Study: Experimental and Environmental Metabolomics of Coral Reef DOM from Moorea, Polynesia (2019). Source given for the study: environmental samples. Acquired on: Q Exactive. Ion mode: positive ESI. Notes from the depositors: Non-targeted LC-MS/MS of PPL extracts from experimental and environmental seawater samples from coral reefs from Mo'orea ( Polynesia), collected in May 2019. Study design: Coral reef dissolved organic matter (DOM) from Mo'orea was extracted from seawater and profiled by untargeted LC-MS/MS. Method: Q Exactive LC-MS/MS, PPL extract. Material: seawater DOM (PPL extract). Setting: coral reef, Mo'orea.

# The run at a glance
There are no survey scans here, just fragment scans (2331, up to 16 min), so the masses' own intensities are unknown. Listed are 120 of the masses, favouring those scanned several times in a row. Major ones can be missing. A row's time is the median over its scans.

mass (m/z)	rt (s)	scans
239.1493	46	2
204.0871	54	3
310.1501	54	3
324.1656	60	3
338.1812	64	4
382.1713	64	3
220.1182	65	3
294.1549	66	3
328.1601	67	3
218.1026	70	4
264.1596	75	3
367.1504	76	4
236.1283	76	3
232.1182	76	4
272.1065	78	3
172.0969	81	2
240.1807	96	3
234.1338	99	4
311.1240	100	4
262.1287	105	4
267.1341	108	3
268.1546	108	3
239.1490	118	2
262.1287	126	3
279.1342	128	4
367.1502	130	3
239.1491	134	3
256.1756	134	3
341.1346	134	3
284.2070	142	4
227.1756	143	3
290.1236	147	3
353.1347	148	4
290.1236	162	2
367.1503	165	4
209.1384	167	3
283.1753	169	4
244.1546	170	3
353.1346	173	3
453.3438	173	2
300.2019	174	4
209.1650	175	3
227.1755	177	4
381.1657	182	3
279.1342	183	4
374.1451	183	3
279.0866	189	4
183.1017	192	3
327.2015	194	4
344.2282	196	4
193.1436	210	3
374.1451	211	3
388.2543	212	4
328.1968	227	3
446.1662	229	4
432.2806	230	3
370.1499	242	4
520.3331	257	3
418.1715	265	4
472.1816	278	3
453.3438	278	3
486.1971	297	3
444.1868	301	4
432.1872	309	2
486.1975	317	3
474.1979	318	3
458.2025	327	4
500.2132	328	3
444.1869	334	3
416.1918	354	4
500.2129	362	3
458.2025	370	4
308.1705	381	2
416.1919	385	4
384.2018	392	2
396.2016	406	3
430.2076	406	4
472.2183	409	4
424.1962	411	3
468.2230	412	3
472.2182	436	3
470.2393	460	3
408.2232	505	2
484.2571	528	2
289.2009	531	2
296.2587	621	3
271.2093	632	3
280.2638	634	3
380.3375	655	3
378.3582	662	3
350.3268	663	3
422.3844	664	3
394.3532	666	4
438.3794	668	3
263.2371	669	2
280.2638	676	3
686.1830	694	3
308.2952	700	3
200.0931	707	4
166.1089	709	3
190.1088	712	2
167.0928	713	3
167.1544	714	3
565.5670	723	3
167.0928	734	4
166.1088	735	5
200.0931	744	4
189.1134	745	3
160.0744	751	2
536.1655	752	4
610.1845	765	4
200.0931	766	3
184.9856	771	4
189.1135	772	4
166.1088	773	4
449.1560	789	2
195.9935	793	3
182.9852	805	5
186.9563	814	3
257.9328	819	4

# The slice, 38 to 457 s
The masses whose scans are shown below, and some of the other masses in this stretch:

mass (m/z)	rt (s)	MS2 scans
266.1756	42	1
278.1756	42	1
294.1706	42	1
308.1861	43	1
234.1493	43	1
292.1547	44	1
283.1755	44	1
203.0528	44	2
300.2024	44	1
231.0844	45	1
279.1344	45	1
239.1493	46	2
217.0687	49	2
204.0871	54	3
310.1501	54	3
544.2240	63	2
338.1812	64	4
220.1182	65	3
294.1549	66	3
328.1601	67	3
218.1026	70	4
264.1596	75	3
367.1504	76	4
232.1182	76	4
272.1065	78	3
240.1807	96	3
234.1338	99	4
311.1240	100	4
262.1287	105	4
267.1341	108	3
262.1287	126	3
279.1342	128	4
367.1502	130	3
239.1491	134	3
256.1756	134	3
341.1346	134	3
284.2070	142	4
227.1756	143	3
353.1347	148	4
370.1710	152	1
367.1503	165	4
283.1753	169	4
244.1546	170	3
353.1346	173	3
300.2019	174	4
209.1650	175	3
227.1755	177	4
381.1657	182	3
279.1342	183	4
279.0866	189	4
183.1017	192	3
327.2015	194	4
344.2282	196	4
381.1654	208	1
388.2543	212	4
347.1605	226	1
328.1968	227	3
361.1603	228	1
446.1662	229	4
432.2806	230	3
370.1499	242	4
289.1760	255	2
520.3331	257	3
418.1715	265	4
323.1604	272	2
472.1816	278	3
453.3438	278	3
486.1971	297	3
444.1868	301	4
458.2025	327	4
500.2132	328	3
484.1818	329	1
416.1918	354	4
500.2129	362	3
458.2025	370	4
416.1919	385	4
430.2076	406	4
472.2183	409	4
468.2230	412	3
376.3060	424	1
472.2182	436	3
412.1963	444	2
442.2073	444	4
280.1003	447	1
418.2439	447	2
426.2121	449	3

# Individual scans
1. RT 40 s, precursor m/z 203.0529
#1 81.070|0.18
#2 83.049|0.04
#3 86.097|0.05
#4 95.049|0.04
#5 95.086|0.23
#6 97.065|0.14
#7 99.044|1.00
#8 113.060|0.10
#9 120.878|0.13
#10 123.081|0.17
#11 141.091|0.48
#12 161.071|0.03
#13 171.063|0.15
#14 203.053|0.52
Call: Tentative composition C6H12NaO6+.

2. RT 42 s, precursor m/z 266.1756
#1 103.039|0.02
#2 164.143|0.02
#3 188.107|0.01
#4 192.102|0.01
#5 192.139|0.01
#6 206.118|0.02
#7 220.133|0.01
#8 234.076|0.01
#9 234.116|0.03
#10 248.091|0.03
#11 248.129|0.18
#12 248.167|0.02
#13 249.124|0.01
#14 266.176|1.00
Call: Tentative composition C15H24NO3+.

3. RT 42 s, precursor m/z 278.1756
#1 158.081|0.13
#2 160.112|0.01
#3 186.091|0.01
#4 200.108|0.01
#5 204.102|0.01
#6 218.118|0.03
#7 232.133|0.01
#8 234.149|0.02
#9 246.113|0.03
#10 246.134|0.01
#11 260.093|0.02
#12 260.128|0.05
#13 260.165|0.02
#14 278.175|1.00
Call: Tentative composition C16H24NO3+.

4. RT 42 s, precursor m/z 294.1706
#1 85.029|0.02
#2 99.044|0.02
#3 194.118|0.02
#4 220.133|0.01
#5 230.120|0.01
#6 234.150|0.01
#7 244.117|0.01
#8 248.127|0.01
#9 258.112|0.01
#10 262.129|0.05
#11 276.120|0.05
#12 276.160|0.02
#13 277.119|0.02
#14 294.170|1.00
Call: Ion formula C16H24NO4+; adduct and structure open. This scan alone may not settle the call.

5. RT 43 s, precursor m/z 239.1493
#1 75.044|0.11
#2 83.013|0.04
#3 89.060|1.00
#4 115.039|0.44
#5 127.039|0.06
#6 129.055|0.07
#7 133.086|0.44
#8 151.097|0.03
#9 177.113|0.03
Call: [M+H]+ of C10H22O6, probably pentaethylene glycol, OCCOCCOCCOCCOCCO.
Structure candidates for C10H22O6 [M+H]+, most likely first: pentaethylene glycol, OCCOCCOCCOCCOCCO: 85%; something else: 15%

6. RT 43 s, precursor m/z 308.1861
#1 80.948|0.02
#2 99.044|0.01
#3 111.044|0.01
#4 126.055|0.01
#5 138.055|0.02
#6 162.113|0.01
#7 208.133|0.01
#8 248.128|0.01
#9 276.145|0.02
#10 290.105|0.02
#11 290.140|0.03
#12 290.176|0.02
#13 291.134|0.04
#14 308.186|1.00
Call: Ion formula C17H26NO4+; adduct and structure open. This scan alone may not settle the call.

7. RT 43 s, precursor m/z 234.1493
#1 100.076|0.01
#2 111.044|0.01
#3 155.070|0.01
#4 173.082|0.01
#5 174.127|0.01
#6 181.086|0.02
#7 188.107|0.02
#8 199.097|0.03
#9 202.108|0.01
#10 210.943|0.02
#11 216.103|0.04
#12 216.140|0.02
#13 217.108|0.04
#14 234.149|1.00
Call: Tentative composition C14H20NO2+. This scan alone may not settle the call.

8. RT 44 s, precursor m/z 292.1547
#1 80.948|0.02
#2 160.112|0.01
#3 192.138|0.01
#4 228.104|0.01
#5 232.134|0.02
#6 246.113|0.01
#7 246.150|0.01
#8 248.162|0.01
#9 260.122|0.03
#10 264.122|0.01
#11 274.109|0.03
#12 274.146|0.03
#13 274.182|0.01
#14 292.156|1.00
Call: Likely formula C16H21NO4 ([M+H]+, ion C16H22NO4+).

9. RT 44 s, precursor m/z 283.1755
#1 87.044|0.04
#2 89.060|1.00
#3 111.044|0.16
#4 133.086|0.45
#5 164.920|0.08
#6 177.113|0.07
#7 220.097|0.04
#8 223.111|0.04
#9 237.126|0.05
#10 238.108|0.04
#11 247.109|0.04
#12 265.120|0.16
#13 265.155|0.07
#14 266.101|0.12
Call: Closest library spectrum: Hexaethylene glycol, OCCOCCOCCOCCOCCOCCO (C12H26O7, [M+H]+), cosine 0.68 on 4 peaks; too weak to name it. Candidate ion formulas, none certain: C12H27O7+ 0.30. Low-mass fragments fit 133.086 C6H13O3+, 89.060 C4H9O2+. Possible markers: 133.086 (polyethylene glycol unit), 89.060 (polyethylene glycol unit).

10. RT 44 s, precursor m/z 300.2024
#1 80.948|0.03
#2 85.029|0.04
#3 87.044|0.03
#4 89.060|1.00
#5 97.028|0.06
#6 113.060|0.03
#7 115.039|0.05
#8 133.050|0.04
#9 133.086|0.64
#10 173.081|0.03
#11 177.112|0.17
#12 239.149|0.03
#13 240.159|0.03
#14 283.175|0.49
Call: C12H26O7, seen as [M+NH4]+; assigned to Hexaethylene glycol, OCCOCCOCCOCCOCCOCCO. Likely class: Organooxygen compounds.
Structure candidates for C12H26O7 [M+NH4]+, most likely first: Hexaethylene glycol, OCCOCCOCCOCCOCCOCCO: 93%; something else: 7%

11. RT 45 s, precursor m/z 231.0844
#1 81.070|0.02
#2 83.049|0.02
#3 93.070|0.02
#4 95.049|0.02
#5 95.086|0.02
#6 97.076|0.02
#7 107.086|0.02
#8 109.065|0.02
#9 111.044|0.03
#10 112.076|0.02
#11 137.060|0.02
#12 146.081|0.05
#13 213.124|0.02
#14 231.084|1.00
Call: Low-mass fragments fit 112.076 C6H10NO+, 107.086 C8H11+, 97.076 C5H9N2+, 93.070 C7H9+, 81.070 C6H9+.

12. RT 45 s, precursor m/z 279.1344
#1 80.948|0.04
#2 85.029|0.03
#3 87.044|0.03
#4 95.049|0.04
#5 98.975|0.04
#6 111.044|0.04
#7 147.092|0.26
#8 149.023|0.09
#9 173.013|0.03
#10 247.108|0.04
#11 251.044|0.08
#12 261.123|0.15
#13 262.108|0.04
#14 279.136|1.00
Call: Tentative composition C14H19N2O4+.
Structure candidates for C14H18N2O4 [M+H]+, most likely first: alpha-ribazole, Cc1cc2ncn(C3OC(CO)C(O)C3O)c2cc1C: 46%; something else: 54%

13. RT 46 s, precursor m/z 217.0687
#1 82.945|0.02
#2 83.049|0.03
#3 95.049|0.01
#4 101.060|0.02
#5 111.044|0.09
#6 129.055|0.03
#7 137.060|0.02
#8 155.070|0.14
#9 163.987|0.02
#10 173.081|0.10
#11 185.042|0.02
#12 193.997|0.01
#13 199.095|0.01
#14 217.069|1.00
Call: Ion formula C7H14NaO6+; adduct and structure open. This scan alone may not settle the call.

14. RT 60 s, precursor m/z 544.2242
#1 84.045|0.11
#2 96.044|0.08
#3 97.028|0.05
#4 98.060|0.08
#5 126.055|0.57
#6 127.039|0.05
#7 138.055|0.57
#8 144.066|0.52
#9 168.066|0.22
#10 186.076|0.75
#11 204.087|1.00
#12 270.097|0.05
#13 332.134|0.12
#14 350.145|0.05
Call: Ion formula C21H38NO15+; adduct and structure open.

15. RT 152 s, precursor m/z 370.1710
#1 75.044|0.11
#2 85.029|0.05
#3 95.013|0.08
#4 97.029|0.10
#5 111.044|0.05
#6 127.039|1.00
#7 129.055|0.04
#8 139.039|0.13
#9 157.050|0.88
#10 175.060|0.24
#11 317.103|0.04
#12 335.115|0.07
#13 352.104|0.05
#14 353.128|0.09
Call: Likely formula C14H24O10 ([M+NH4]+, ion C14H28NO10+).

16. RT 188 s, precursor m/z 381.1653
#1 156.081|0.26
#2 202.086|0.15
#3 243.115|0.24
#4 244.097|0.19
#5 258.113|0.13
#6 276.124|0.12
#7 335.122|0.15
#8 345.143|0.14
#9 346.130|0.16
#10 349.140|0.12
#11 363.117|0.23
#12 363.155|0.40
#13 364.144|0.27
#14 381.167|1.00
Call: Likely formula C18H24N2O7 ([M+H]+, ion C18H25N2O7+).

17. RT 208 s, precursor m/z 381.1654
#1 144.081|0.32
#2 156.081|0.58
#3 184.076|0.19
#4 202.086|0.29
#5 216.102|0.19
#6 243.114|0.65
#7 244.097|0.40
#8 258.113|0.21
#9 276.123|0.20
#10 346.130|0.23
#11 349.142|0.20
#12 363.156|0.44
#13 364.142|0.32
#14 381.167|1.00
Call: Likely formula C18H24N2O7 ([M+H]+, ion C18H25N2O7+).

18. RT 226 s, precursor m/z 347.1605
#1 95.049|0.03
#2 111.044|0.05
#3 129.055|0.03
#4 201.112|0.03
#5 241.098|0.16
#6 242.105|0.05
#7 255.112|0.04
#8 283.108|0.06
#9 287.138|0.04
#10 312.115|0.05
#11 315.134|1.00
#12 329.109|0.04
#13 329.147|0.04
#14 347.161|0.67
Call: Likely formula C18H22N2O5 ([M+H]+, ion C18H23N2O5+).

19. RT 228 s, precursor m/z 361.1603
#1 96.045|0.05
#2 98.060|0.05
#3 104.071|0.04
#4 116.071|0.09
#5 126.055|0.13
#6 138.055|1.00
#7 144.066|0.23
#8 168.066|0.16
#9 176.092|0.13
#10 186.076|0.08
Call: Tentative composition C15H25N2O8+.
Structure candidates, most likely first: COC(=O)C(C)NC(=O)C(C)OC1C(O)C2COC(O2)C1NC(C)=O as [M+H]+ (in silico): 9%; COC(=O)C(C)NC(=O)C(C)OC1C(O)C(CO)OC(O)C1NC(C)=O as [M+H-H2O]+ (in silico): 4%; something else: 87%

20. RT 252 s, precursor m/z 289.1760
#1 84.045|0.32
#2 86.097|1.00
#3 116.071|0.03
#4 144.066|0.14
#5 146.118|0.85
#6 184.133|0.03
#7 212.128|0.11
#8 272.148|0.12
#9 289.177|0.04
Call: Likely formula C13H24N2O5 ([M+H]+, ion C13H25N2O5+).
Structure candidates for C13H24N2O5 [M+H]+, most likely first: COC(=O)C(N)CCC(=O)NC(CC(C)C)C(=O)OC (in silico): 13%; something else: 87%

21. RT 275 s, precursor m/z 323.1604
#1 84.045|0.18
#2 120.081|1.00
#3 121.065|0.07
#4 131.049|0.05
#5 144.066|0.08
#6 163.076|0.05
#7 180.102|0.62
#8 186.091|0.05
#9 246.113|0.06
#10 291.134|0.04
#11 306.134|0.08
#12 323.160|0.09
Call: Level 3: related to the [M+H]+ ion of 3-hydroxypentanoyl phenylalanine, CCC(O)CC(=O)NC(Cc1ccccc1)C(=O)O, with +C2H3NO (+57.0215 Da). That gives C16H22N2O5 ([M+H]+). The link is tentative.

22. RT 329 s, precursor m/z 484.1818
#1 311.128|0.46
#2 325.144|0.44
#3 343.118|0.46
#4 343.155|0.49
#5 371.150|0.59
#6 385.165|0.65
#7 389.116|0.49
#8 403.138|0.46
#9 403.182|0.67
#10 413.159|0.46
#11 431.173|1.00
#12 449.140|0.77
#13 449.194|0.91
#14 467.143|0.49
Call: Tentative composition C22H30NO11+.

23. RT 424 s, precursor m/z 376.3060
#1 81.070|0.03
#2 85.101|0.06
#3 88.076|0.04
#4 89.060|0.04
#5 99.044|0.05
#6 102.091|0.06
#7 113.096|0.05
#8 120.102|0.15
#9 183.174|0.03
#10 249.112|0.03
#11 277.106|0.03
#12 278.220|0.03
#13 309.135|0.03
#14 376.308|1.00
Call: Tentative composition C20H42NO5+.

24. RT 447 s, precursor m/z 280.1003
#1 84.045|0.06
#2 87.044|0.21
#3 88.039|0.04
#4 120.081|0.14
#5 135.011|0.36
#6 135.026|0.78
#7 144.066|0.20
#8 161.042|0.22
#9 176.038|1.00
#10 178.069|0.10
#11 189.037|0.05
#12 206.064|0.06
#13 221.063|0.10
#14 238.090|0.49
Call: Likely formula C14H17NO3S ([M+H]+, ion C14H18NO3S+).

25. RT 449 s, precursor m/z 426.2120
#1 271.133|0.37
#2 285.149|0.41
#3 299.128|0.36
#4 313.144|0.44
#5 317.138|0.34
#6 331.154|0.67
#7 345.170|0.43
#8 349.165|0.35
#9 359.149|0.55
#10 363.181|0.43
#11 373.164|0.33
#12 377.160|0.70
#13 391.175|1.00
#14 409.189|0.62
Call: Likely formula C21H28O8 ([M+NH4]+, ion C21H32NO8+).

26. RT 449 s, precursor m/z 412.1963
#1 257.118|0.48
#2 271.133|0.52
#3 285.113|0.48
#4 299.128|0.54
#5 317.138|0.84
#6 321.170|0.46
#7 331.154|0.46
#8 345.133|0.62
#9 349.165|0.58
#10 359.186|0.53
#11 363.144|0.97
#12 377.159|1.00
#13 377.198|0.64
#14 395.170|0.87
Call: Likely formula C20H26O8 ([M+NH4]+, ion C20H30NO8+).

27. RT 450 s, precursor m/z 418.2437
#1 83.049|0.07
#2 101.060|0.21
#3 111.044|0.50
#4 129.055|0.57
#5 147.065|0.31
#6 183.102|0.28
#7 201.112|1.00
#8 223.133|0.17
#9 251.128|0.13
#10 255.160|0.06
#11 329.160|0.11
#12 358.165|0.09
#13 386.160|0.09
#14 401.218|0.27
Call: Ion formula C20H36NO8+; adduct and structure open.

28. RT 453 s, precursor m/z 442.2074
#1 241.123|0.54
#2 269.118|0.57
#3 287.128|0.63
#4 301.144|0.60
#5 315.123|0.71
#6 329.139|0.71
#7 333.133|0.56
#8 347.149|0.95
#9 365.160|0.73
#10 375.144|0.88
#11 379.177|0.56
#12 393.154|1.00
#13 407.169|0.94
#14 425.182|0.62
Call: Likely formula C21H28O9 ([M+NH4]+, ion C21H32NO9+).

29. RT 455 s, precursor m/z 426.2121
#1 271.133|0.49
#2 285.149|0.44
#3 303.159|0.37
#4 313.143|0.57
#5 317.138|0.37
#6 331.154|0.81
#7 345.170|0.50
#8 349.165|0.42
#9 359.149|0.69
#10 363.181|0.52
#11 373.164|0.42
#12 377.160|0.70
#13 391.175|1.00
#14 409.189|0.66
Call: Likely formula C21H28O8 ([M+NH4]+, ion C21H32NO8+).

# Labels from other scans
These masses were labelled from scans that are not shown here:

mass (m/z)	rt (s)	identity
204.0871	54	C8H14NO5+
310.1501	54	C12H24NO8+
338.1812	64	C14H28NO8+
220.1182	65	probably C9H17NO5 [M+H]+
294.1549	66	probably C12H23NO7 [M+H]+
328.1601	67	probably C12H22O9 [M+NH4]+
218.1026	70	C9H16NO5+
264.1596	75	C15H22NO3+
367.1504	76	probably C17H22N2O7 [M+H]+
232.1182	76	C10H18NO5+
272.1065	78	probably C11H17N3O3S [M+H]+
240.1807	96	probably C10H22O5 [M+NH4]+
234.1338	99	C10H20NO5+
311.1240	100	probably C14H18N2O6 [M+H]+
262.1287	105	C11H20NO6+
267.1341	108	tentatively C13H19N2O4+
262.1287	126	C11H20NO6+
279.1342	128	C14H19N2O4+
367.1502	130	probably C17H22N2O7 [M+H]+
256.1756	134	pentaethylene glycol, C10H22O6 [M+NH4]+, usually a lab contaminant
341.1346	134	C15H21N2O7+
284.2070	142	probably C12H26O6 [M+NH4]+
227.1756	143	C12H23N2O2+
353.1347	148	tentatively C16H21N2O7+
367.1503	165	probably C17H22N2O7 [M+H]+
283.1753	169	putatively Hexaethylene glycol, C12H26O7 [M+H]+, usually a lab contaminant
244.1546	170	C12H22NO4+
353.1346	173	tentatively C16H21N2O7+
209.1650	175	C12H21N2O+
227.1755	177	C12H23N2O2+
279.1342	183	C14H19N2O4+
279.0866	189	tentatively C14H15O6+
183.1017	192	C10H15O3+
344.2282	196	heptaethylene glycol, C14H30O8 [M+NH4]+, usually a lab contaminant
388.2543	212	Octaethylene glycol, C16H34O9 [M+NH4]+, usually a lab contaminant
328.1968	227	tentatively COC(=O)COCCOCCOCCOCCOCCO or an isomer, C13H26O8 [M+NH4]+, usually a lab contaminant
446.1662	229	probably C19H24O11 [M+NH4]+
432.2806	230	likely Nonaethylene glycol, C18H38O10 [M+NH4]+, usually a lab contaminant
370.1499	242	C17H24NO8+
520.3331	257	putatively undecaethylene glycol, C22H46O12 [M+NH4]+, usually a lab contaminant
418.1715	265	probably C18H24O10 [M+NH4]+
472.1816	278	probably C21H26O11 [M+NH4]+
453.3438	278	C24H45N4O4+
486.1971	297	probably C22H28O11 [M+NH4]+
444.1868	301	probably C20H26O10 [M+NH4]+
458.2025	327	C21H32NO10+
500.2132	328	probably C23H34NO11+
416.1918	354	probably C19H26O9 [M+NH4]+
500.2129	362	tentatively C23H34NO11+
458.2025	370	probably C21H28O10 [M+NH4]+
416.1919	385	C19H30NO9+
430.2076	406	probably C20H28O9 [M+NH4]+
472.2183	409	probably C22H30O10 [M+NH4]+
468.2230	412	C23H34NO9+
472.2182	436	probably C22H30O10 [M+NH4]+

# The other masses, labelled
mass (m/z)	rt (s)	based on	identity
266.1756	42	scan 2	tentatively C15H24NO3+
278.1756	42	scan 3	tentatively C16H24NO3+
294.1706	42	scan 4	probably C16H24NO4+
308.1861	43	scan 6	probably C17H26NO4+
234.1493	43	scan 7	tentatively C14H20NO2+
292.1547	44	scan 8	probably C16H21NO4 [M+H]+
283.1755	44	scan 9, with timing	probably [M+H]+ of the molecule that gives 300.2024 (Hexaethylene glycol), usually a lab contaminant
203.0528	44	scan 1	tentatively C6H12NaO6+
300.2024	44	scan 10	Hexaethylene glycol, C12H26O7 [M+NH4]+, usually a lab contaminant
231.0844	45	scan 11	unlabelled
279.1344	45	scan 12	tentatively C14H19N2O4+
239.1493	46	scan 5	likely pentaethylene glycol, C10H22O6 [M+H]+, usually a lab contaminant
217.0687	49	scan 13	probably C7H14NaO6+
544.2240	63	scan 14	C21H38NO15+
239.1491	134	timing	probably [M+H]+ of the molecule that gives 256.1756 (pentaethylene glycol), usually a lab contaminant
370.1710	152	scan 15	probably C14H24O10 [M+NH4]+
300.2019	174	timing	probably [M+NH4]+ of the molecule that gives 283.1753 (putatively Hexaethylene glycol), usually a lab contaminant
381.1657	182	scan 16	probably C18H24N2O7 [M+H]+
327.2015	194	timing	probably [M+H]+ of the molecule that gives 344.2282 (heptaethylene glycol), usually a lab contaminant
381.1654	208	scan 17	probably C18H24N2O7 [M+H]+
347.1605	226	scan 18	probably C18H22N2O5 [M+H]+
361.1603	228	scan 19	tentatively C15H25N2O8+
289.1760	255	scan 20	probably C13H24N2O5 [M+H]+
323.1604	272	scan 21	probably C16H22N2O5 [M+H]+
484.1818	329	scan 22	tentatively C22H30NO11+
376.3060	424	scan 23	tentatively C20H42NO5+
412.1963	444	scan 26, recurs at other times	probably C20H26O8 [M+NH4]+ (perhaps background, or a peak's tail)
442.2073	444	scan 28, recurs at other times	probably C21H28O9 [M+NH4]+ (perhaps background, or a peak's tail)
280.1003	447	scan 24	probably C14H17NO3S [M+H]+
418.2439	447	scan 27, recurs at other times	C20H36NO8+ (perhaps background, or a peak's tail)
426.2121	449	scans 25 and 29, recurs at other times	probably C21H28O8 [M+NH4]+ (perhaps background, or a peak's tail)

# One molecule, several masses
- At 44 s, 2 masses probably come from one molecule, Hexaethylene glycol (C12H26O7), usually a lab contaminant: 300.2024 [M+NH4]+ and 283.1755 [M+H]+.
- At 134 s, 2 masses probably come from one molecule, pentaethylene glycol (C10H22O6), usually a lab contaminant: 256.1756 [M+NH4]+ and 239.1491 [M+H]+.
- At 169 s, 2 masses probably come from one molecule, putatively Hexaethylene glycol (C12H26O7), usually a lab contaminant: 283.1753 [M+H]+ and 300.2019 [M+NH4]+.
- At 196 s, 2 masses probably come from one molecule, heptaethylene glycol (C14H30O8), usually a lab contaminant: 344.2282 [M+NH4]+ and 327.2015 [M+H]+.